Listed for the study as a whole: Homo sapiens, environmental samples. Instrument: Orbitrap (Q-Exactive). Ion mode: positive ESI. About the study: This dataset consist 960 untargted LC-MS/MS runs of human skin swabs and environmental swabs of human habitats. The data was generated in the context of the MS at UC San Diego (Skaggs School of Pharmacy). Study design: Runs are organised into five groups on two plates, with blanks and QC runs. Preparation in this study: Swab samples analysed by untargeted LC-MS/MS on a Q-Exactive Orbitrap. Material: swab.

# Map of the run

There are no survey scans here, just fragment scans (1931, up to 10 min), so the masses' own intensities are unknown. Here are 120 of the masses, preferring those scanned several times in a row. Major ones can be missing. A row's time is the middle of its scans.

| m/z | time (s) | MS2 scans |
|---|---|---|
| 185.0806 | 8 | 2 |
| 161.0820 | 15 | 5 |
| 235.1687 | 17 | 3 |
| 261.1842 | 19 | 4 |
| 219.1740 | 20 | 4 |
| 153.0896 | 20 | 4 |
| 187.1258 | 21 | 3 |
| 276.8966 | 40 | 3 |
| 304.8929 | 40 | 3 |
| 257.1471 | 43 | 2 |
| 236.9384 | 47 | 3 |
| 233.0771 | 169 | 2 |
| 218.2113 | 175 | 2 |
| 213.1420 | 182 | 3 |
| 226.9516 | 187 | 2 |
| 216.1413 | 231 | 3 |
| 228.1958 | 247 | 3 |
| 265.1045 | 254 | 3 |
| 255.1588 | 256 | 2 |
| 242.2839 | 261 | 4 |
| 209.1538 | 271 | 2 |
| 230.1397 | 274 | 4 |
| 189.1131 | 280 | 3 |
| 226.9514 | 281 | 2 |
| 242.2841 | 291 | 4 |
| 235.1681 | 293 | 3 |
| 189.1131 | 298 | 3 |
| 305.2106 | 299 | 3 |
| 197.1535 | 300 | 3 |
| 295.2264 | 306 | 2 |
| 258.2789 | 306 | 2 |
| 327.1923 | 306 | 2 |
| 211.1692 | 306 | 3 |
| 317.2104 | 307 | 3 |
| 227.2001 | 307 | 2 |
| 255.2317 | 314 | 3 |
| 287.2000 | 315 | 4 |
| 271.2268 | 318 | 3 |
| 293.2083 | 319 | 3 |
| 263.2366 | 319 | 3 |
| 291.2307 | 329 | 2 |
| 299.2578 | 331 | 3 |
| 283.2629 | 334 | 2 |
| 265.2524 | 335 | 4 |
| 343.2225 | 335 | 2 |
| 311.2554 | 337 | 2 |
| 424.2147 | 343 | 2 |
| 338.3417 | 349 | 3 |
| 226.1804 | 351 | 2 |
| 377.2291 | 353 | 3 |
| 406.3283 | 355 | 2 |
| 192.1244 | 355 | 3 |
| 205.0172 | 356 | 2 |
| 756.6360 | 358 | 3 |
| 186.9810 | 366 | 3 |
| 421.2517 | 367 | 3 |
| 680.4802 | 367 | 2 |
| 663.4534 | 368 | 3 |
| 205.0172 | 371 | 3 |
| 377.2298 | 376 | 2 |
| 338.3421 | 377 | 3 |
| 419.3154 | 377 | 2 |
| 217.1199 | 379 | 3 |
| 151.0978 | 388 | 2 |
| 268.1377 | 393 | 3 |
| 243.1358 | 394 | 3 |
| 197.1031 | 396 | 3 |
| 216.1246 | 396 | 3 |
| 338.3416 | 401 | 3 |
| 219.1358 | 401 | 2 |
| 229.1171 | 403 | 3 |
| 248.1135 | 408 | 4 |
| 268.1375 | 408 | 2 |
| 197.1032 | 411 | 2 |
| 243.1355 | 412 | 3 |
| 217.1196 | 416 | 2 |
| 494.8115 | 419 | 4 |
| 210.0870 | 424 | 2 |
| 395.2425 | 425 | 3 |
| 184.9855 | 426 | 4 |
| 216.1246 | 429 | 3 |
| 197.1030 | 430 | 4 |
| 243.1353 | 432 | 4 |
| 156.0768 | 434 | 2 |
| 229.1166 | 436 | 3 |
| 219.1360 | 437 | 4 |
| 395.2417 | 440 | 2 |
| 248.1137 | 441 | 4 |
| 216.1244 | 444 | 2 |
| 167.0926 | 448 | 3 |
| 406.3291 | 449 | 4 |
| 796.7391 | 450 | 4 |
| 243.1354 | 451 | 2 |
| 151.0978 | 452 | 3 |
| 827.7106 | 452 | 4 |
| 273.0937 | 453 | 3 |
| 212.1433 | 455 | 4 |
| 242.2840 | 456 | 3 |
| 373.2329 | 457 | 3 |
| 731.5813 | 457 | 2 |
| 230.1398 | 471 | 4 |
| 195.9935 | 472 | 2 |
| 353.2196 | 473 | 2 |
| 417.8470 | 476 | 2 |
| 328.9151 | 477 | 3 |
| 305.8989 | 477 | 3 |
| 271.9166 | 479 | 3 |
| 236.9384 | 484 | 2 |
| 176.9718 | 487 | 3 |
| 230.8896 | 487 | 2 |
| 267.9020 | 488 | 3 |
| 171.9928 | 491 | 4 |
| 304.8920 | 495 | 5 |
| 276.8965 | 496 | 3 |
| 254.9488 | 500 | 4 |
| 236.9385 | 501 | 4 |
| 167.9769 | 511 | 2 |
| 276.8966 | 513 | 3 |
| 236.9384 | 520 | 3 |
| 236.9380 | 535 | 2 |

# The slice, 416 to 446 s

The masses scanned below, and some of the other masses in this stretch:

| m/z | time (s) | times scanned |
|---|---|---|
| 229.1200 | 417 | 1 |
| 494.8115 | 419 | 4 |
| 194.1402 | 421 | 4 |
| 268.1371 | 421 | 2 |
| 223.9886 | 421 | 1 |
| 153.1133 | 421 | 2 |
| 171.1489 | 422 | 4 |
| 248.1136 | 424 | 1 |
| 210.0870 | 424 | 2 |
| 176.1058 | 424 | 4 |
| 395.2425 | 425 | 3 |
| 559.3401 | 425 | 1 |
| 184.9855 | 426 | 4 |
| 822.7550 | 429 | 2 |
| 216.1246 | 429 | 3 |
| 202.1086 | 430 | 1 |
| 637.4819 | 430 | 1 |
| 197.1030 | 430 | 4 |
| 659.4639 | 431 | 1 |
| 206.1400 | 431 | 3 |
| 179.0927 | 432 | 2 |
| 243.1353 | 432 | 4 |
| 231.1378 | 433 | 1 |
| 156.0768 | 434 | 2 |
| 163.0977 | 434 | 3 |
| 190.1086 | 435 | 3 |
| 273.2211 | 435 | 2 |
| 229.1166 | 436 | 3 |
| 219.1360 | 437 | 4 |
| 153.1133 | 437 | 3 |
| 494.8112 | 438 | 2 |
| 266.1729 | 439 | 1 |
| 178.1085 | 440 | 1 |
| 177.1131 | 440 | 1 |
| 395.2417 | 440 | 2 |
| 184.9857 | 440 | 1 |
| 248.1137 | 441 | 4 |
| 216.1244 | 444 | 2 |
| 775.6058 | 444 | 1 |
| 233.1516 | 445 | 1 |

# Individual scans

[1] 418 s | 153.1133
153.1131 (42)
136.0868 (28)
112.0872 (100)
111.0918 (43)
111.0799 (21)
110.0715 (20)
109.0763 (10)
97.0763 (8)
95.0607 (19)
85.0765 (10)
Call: Ion formula C7H13N4+; adduct and structure open.
Assigned peaks: 153.1131: precursor | 136.0868: C7H10N3+ | 112.0872: C5H10N3+ | 111.0918: C6H11N2+ | 110.0715: C5H8N3+ | 109.0763: C6H9N2+ | 97.0763: C5H9N2+ | 95.0607: C5H7N2+ | 85.0765: C4H9N2+

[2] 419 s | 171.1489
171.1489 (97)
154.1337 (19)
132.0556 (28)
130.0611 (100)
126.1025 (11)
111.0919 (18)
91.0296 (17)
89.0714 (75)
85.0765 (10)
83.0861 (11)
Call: Best ion formula, uncertain: C9H19N2O+. This scan alone may not settle the call.

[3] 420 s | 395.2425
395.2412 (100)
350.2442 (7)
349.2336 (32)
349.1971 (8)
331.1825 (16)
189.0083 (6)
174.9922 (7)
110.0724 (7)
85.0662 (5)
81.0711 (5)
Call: Best ion formula, uncertain: C20H36NaO6+. This scan alone may not settle the call.

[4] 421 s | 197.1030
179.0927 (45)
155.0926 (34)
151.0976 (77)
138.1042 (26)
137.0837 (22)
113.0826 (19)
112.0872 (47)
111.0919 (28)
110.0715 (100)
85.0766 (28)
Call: C8H13N4O2+; most likely C8H12N4O2 as [M+H]+. No structure assigned.
Structure candidates for C8H12N4O2 [M+H]+, most likely first: 0.09 2-acetamido-3-(1H-imidazol-5-yl)propanamide, CC(=O)NC(Cc1cnc[nH]1)C(N)=O | 0.06 N-acetyl-2-amino-3-(1H-imidazol-5-yl)propanamide, CC(=O)NC(=O)C(N)Cc1cnc[nH]1 | 0.03 CC(=N)NC(Cc1cnc[nH]1)C(=O)O (in silico) | 0.82 not listed
Assigned peaks: 179.0927: C8H11N4O+ | 155.0926: C6H11N4O+ | 151.0976: C7H11N4+ | 113.0826: C4H9N4+ | 112.0872: C5H10N3+ | 111.0919: C6H11N2+ | 110.0715: C5H8N3+ | 85.0766: C4H9N2+

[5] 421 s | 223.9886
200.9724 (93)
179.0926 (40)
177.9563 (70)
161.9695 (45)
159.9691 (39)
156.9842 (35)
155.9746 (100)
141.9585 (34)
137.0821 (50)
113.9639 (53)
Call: Likely inorganic or metal-containing ion. This scan alone may not settle the call.

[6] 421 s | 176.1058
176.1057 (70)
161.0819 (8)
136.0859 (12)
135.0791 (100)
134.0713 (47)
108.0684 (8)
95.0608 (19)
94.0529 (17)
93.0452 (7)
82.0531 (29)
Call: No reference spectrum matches. No confident formula. By mass alone: 134.0713 C7H8N3+.

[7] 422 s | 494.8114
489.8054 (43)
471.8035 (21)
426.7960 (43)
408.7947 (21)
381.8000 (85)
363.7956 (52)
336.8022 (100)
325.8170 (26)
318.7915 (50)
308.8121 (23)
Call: Likely inorganic or metal-containing ion.

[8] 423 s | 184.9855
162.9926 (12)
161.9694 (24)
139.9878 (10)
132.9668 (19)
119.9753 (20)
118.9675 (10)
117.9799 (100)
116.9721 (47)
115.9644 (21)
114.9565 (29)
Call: Likely inorganic or metal-containing ion.

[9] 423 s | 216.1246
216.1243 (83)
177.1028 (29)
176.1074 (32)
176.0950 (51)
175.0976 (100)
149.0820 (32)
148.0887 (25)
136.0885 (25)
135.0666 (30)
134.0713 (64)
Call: Ion formula C11H14N5+; adduct and structure open. This scan alone may not settle the call.
Assigned peaks: 216.1243: precursor | 175.0976: C9H11N4+ | 149.0820: C7H9N4+ | 135.0666: C6H7N4+ | 134.0713: C7H8N3+

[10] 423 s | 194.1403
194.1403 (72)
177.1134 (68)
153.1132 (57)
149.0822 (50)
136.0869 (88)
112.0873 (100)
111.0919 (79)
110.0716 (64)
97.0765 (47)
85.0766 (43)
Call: Ion formula C9H16N5+; adduct and structure open.
Assigned peaks: 194.1403: precursor | 153.1132: C7H13N4+ | 149.0822: C7H9N4+ | 136.0869: C7H10N3+ | 112.0873: C5H10N3+ | 111.0919: C6H11N2+ | 110.0716: C5H8N3+ | 97.0765: C5H9N2+ | 85.0766: C4H9N2+

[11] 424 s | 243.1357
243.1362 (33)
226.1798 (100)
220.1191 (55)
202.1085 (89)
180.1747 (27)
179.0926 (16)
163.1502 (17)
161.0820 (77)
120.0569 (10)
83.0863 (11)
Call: Ion formula C12H15N6+; adduct and structure open. Another ion of the same compound would help confirm this.

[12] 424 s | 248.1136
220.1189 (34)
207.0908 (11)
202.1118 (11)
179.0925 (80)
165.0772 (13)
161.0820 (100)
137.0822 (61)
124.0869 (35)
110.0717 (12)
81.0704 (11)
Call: Best ion formula, uncertain: C11H14N5O2+.
Assigned peaks: 179.0925: C8H11N4O+ | 165.0772: C7H9N4O+ | 161.0820: C8H9N4+ | 137.0822: C6H9N4+ | 124.0869: C6H10N3+ | 110.0717: C5H8N3+ | 81.0704: C6H9+

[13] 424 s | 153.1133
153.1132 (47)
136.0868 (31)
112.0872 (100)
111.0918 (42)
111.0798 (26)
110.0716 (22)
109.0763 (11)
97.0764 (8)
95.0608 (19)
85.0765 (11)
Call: Ion formula C7H13N4+; adduct and structure open.
Assigned peaks: 153.1132: precursor | 136.0868: C7H10N3+ | 112.0872: C5H10N3+ | 111.0918: C6H11N2+ | 110.0716: C5H8N3+ | 109.0763: C6H9N2+ | 97.0764: C5H9N2+ | 95.0608: C5H7N2+ | 85.0765: C4H9N2+

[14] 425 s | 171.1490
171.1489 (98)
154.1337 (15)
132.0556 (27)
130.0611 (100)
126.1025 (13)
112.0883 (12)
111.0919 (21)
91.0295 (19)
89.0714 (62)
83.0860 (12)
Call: Best ion formula, uncertain: C9H19N2O+. This scan alone may not settle the call.

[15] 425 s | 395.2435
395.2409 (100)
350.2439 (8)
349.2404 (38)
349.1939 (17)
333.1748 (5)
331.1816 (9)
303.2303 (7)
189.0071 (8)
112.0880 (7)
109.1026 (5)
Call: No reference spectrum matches. Candidate ion formulas, none certain: C23H31N4O2+, score 0.54. If right, neutral C23H30N4O2, [M+H]+. Under C23H31N4O2+: peaks explained: 349.2404 C22H29N4+, 349.1939 C22H25N2O2+, 331.1816 C22H23N2O+, 112.0880 C5H10N3+. Precursor loses CH2O2 to 349.2404.

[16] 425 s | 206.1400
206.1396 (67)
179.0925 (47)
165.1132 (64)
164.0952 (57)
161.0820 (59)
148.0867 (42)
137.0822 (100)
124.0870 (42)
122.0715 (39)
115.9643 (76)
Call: Best ion formula, uncertain: C10H16N5+.
Assigned peaks: 206.1396: precursor | 165.1132: C8H13N4+ | 161.0820: C8H9N4+ | 148.0867: C8H10N3+ | 137.0822: C6H9N4+ | 124.0870: C6H10N3+ | 122.0715: C6H8N3+

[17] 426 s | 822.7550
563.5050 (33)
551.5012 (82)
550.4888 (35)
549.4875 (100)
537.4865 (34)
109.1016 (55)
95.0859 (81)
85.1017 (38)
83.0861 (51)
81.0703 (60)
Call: Lipid: TG 48:1 (C51H96O6, [M+NH4]+).
Assigned peaks: 563.5050: C36H67O4+ | 549.4875: C35H65O4+ | 109.1016: C8H13+ | 95.0859: C7H11+ | 85.1017: C6H13+ | 83.0861: C6H11+ | 81.0703: C6H9+

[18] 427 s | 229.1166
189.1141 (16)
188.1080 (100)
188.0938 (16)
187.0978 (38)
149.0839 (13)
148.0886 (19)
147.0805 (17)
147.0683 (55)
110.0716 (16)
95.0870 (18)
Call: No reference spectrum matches. No confident formula. By mass alone: 110.0716 C5H8N3+. Often a marker: 110.0716 (histidine immonium); isomers are possible.

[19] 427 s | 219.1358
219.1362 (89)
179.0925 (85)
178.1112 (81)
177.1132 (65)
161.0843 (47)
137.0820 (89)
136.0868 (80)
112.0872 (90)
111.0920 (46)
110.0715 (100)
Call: Ion formula C10H15N6+; adduct and structure open.

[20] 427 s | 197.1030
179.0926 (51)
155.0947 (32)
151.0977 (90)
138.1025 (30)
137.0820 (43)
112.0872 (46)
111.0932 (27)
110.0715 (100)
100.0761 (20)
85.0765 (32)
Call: C8H13N4O2+; most likely C8H12N4O2 as [M+H]+. No structure assigned.
Structure candidates for C8H12N4O2 [M+H]+, most likely first: 0.09 2-acetamido-3-(1H-imidazol-5-yl)propanamide, CC(=O)NC(Cc1cnc[nH]1)C(N)=O | 0.06 N-acetyl-2-amino-3-(1H-imidazol-5-yl)propanamide, CC(=O)NC(=O)C(N)Cc1cnc[nH]1 | 0.03 CC(=N)NC(Cc1cnc[nH]1)C(=O)O (in silico) | 0.82 not listed
Assigned peaks: 179.0926: C8H11N4O+ | 151.0977: C7H11N4+ | 138.1025: C7H12N3+ | 137.0820: C6H9N4+ | 112.0872: C5H10N3+ | 110.0715: C5H8N3+ | 100.0761: C5H10NO+ | 85.0765: C4H9N2+

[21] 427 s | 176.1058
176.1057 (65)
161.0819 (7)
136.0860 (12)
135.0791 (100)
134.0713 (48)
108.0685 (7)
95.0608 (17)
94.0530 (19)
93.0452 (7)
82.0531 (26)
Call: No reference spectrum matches. No confident formula. By mass alone: 134.0713 C7H8N3+.

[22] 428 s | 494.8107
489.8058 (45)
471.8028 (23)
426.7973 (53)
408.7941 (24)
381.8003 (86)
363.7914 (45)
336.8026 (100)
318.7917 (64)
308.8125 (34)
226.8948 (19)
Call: Likely inorganic or metal-containing ion.

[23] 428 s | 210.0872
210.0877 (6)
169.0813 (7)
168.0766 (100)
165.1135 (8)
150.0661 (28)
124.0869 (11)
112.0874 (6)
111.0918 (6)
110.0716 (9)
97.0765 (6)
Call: Best ion formula, uncertain: C9H12N3O3+.
Assigned peaks: 210.0877: precursor | 168.0766: C7H10N3O2+ | 150.0661: C7H8N3O+ | 124.0869: C6H10N3+ | 112.0874: C5H10N3+ | 111.0918: C6H11N2+ | 110.0716: C5H8N3+ | 97.0765: C5H9N2+

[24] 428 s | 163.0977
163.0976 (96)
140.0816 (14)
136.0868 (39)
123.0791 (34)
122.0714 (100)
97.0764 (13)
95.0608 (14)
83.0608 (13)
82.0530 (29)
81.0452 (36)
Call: Ion formula C8H11N4+; adduct and structure open.
Assigned peaks: 163.0976: precursor | 136.0868: C7H10N3+ | 123.0791: C6H9N3+• | 122.0714: C6H8N3+ | 97.0764: C5H9N2+ | 95.0608: C5H7N2+ | 83.0608: C4H7N2+ | 81.0452: C4H5N2+

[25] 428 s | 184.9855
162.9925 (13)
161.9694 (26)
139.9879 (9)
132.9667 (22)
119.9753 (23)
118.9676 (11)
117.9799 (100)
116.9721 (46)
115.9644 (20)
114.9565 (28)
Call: Likely inorganic or metal-containing ion.

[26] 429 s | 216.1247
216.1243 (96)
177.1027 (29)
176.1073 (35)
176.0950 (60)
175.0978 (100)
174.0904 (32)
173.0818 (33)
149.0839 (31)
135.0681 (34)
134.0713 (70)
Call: Ion formula C11H14N5+; adduct and structure open. This scan alone may not settle the call.
Assigned peaks: 216.1243: precursor | 176.1073: C9H12N4+• | 175.0978: C9H11N4+ | 174.0904: C9H10N4+• | 134.0713: C7H8N3+

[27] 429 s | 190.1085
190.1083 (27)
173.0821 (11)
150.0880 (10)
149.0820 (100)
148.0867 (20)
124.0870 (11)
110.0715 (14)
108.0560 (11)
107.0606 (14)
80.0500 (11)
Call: Ion formula C9H12N5+; adduct and structure open.
Assigned peaks: 190.1083: precursor | 173.0821: C9H9N4+ | 149.0820: C7H9N4+ | 148.0867: C8H10N3+ | 124.0870: C6H10N3+ | 110.0715: C5H8N3+ | 108.0560: C5H6N3+ | 107.0606: C6H7N2+ | 80.0500: C5H6N+

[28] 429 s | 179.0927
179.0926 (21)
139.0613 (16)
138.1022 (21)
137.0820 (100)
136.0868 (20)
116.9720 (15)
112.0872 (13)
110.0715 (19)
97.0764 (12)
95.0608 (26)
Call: C8H11N4O+; most likely C8H10N4O as [M+H]+. No structure assigned.
Assigned peaks: 179.0926: precursor | 139.0613: C5H7N4O+ | 137.0820: C6H9N4+ | 136.0868: C7H10N3+ | 112.0872: C5H10N3+ | 110.0715: C5H8N3+ | 97.0764: C5H9N2+ | 95.0608: C5H7N2+

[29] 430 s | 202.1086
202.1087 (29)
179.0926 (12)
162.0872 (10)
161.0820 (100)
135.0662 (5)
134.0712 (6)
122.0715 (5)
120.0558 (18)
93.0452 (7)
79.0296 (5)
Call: Ion formula C10H12N5+; adduct and structure open.
Assigned peaks: 202.1087: precursor | 161.0820: C8H9N4+ | 135.0662: C6H7N4+ | 134.0712: C7H8N3+ | 122.0715: C6H8N3+ | 120.0558: C6H6N3+ | 93.0452: C5H5N2+ | 79.0296: C4H3N2+

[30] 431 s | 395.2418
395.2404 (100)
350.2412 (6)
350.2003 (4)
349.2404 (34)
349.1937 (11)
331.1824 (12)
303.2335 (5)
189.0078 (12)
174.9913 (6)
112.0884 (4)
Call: Best ion formula, uncertain: C20H36NaO6+. This scan alone may not settle the call.

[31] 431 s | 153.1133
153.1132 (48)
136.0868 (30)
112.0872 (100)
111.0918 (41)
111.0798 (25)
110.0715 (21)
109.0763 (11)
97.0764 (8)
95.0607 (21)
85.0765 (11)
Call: Ion formula C7H13N4+; adduct and structure open.
Assigned peaks: 153.1132: precursor | 136.0868: C7H10N3+ | 112.0872: C5H10N3+ | 111.0918: C6H11N2+ | 110.0715: C5H8N3+ | 109.0763: C6H9N2+ | 97.0764: C5H9N2+ | 95.0607: C5H7N2+ | 85.0765: C4H9N2+

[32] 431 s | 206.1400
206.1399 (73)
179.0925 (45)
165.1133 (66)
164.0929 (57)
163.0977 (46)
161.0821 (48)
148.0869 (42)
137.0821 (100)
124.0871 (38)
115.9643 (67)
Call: Best ion formula, uncertain: C10H16N5+.
Assigned peaks: 206.1399: precursor | 165.1133: C8H13N4+ | 164.0929: C7H10N5+ | 163.0977: C8H11N4+ | 161.0821: C8H9N4+ | 148.0869: C8H10N3+ | 137.0821: C6H9N4+ | 124.0871: C6H10N3+

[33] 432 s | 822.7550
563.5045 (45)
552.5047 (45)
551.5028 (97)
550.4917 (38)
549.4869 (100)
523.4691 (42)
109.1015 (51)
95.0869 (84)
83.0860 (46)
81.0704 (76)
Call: Lipid: TG 48:1 (C51H96O6, [M+NH4]+). Only the total of carbons and double bonds is known.
Assigned peaks: 563.5045: C36H67O4+ | 551.5028: C35H67O4+ | 109.1015: C8H13+ | 83.0860: C6H11+ | 81.0704: C6H9+

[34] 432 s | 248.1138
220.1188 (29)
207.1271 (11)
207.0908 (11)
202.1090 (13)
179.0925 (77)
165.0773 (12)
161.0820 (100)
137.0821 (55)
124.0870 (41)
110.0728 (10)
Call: Best ion formula, uncertain: C11H14N5O2+.
Assigned peaks: 202.1090: C10H12N5+ | 179.0925: C8H11N4O+ | 165.0773: C7H9N4O+ | 161.0820: C8H9N4+ | 137.0821: C6H9N4+ | 124.0870: C6H10N3+

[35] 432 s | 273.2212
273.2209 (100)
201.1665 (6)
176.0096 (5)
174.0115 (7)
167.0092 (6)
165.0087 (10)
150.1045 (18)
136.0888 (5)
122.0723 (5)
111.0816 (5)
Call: Best ion formula, uncertain: C19H29O+. This scan alone may not settle the call.

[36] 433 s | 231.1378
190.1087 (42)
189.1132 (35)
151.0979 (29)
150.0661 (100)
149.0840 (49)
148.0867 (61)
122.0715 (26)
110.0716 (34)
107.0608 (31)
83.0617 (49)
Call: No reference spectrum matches. No confident formula. By mass alone: 110.0716 C5H8N3+. Often a marker: 110.0716 (histidine immonium); isomers are possible.

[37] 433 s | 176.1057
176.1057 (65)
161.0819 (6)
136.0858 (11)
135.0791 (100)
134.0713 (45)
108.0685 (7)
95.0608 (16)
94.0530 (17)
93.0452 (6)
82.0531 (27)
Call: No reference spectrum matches. No confident formula. By mass alone: 134.0713 C7H8N3+.

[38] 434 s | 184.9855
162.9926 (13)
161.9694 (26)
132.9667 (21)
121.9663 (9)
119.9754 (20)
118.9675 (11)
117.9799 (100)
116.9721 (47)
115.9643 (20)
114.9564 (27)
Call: Likely inorganic or metal-containing ion.

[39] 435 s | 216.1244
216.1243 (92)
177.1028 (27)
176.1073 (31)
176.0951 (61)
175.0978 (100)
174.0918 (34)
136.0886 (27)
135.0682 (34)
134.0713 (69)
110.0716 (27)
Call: Ion formula C11H14N5+; adduct and structure open. This scan alone may not settle the call.
Assigned peaks: 216.1243: precursor | 176.1073: C9H12N4+• | 175.0978: C9H11N4+ | 134.0713: C7H8N3+ | 110.0716: C5H8N3+

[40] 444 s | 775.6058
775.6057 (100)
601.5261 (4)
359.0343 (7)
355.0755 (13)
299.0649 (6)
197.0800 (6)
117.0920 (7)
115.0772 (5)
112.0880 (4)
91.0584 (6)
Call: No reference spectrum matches. No confident formula. By mass alone: 117.0920 C6H13O2+.

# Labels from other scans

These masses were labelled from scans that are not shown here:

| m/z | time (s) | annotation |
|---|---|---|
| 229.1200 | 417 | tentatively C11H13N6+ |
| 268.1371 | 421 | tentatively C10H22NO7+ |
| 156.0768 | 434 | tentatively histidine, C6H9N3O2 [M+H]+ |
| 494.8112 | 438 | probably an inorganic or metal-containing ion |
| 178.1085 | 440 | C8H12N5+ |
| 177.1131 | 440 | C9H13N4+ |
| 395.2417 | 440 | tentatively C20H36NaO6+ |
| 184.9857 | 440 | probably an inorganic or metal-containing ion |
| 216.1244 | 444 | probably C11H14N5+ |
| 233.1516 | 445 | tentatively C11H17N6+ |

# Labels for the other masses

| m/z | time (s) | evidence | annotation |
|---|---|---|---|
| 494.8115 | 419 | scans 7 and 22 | probably an inorganic or metal-containing ion |
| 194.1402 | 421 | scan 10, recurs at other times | C9H16N5+ (perhaps background, or a peak's tail) |
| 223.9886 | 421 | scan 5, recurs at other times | probably an inorganic or metal-containing ion (perhaps background, or a peak's tail) |
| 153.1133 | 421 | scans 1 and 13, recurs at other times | C7H13N4+ (perhaps background, or a peak's tail) |
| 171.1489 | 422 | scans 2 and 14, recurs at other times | tentatively C9H19N2O+ (perhaps background, or a peak's tail) |
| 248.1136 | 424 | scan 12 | tentatively C11H14N5O2+ |
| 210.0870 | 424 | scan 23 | tentatively C9H12N3O3+ |
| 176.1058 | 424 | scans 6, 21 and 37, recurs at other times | unassigned (perhaps background, or a peak's tail) |
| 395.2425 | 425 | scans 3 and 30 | tentatively C20H36NaO6+ |
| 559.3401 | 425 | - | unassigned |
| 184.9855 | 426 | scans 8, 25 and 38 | probably an inorganic or metal-containing ion |
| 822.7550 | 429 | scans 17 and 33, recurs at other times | TG 48:1, C51H96O6 [M+NH4]+ (perhaps background, or a peak's tail) |
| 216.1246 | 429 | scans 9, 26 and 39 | probably C11H14N5+ |
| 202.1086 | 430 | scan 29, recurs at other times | C10H12N5+ (perhaps background, or a peak's tail) |
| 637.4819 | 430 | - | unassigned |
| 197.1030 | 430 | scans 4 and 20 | probably C8H12N4O2 [M+H]+ |
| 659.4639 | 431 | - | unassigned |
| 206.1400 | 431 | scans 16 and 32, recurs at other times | tentatively C10H16N5+ (perhaps background, or a peak's tail) |
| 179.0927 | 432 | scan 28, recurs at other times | probably C8H10N4O [M+H]+ (perhaps background, or a peak's tail) |
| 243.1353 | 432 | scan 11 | probably C12H15N6+ |
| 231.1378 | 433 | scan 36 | unassigned |
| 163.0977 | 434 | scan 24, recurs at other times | C8H11N4+ (perhaps background, or a peak's tail) |
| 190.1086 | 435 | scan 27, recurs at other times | C9H12N5+ (perhaps background, or a peak's tail) |
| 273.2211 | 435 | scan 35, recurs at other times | tentatively C19H29O+ (perhaps background, or a peak's tail) |
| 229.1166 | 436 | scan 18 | unassigned |
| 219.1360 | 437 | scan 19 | probably C10H15N6+ |
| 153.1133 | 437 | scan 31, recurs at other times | C7H13N4+ (perhaps background, or a peak's tail) |
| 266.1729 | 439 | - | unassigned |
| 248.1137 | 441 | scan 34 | tentatively C11H14N5O2+ |
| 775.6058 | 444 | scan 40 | unassigned |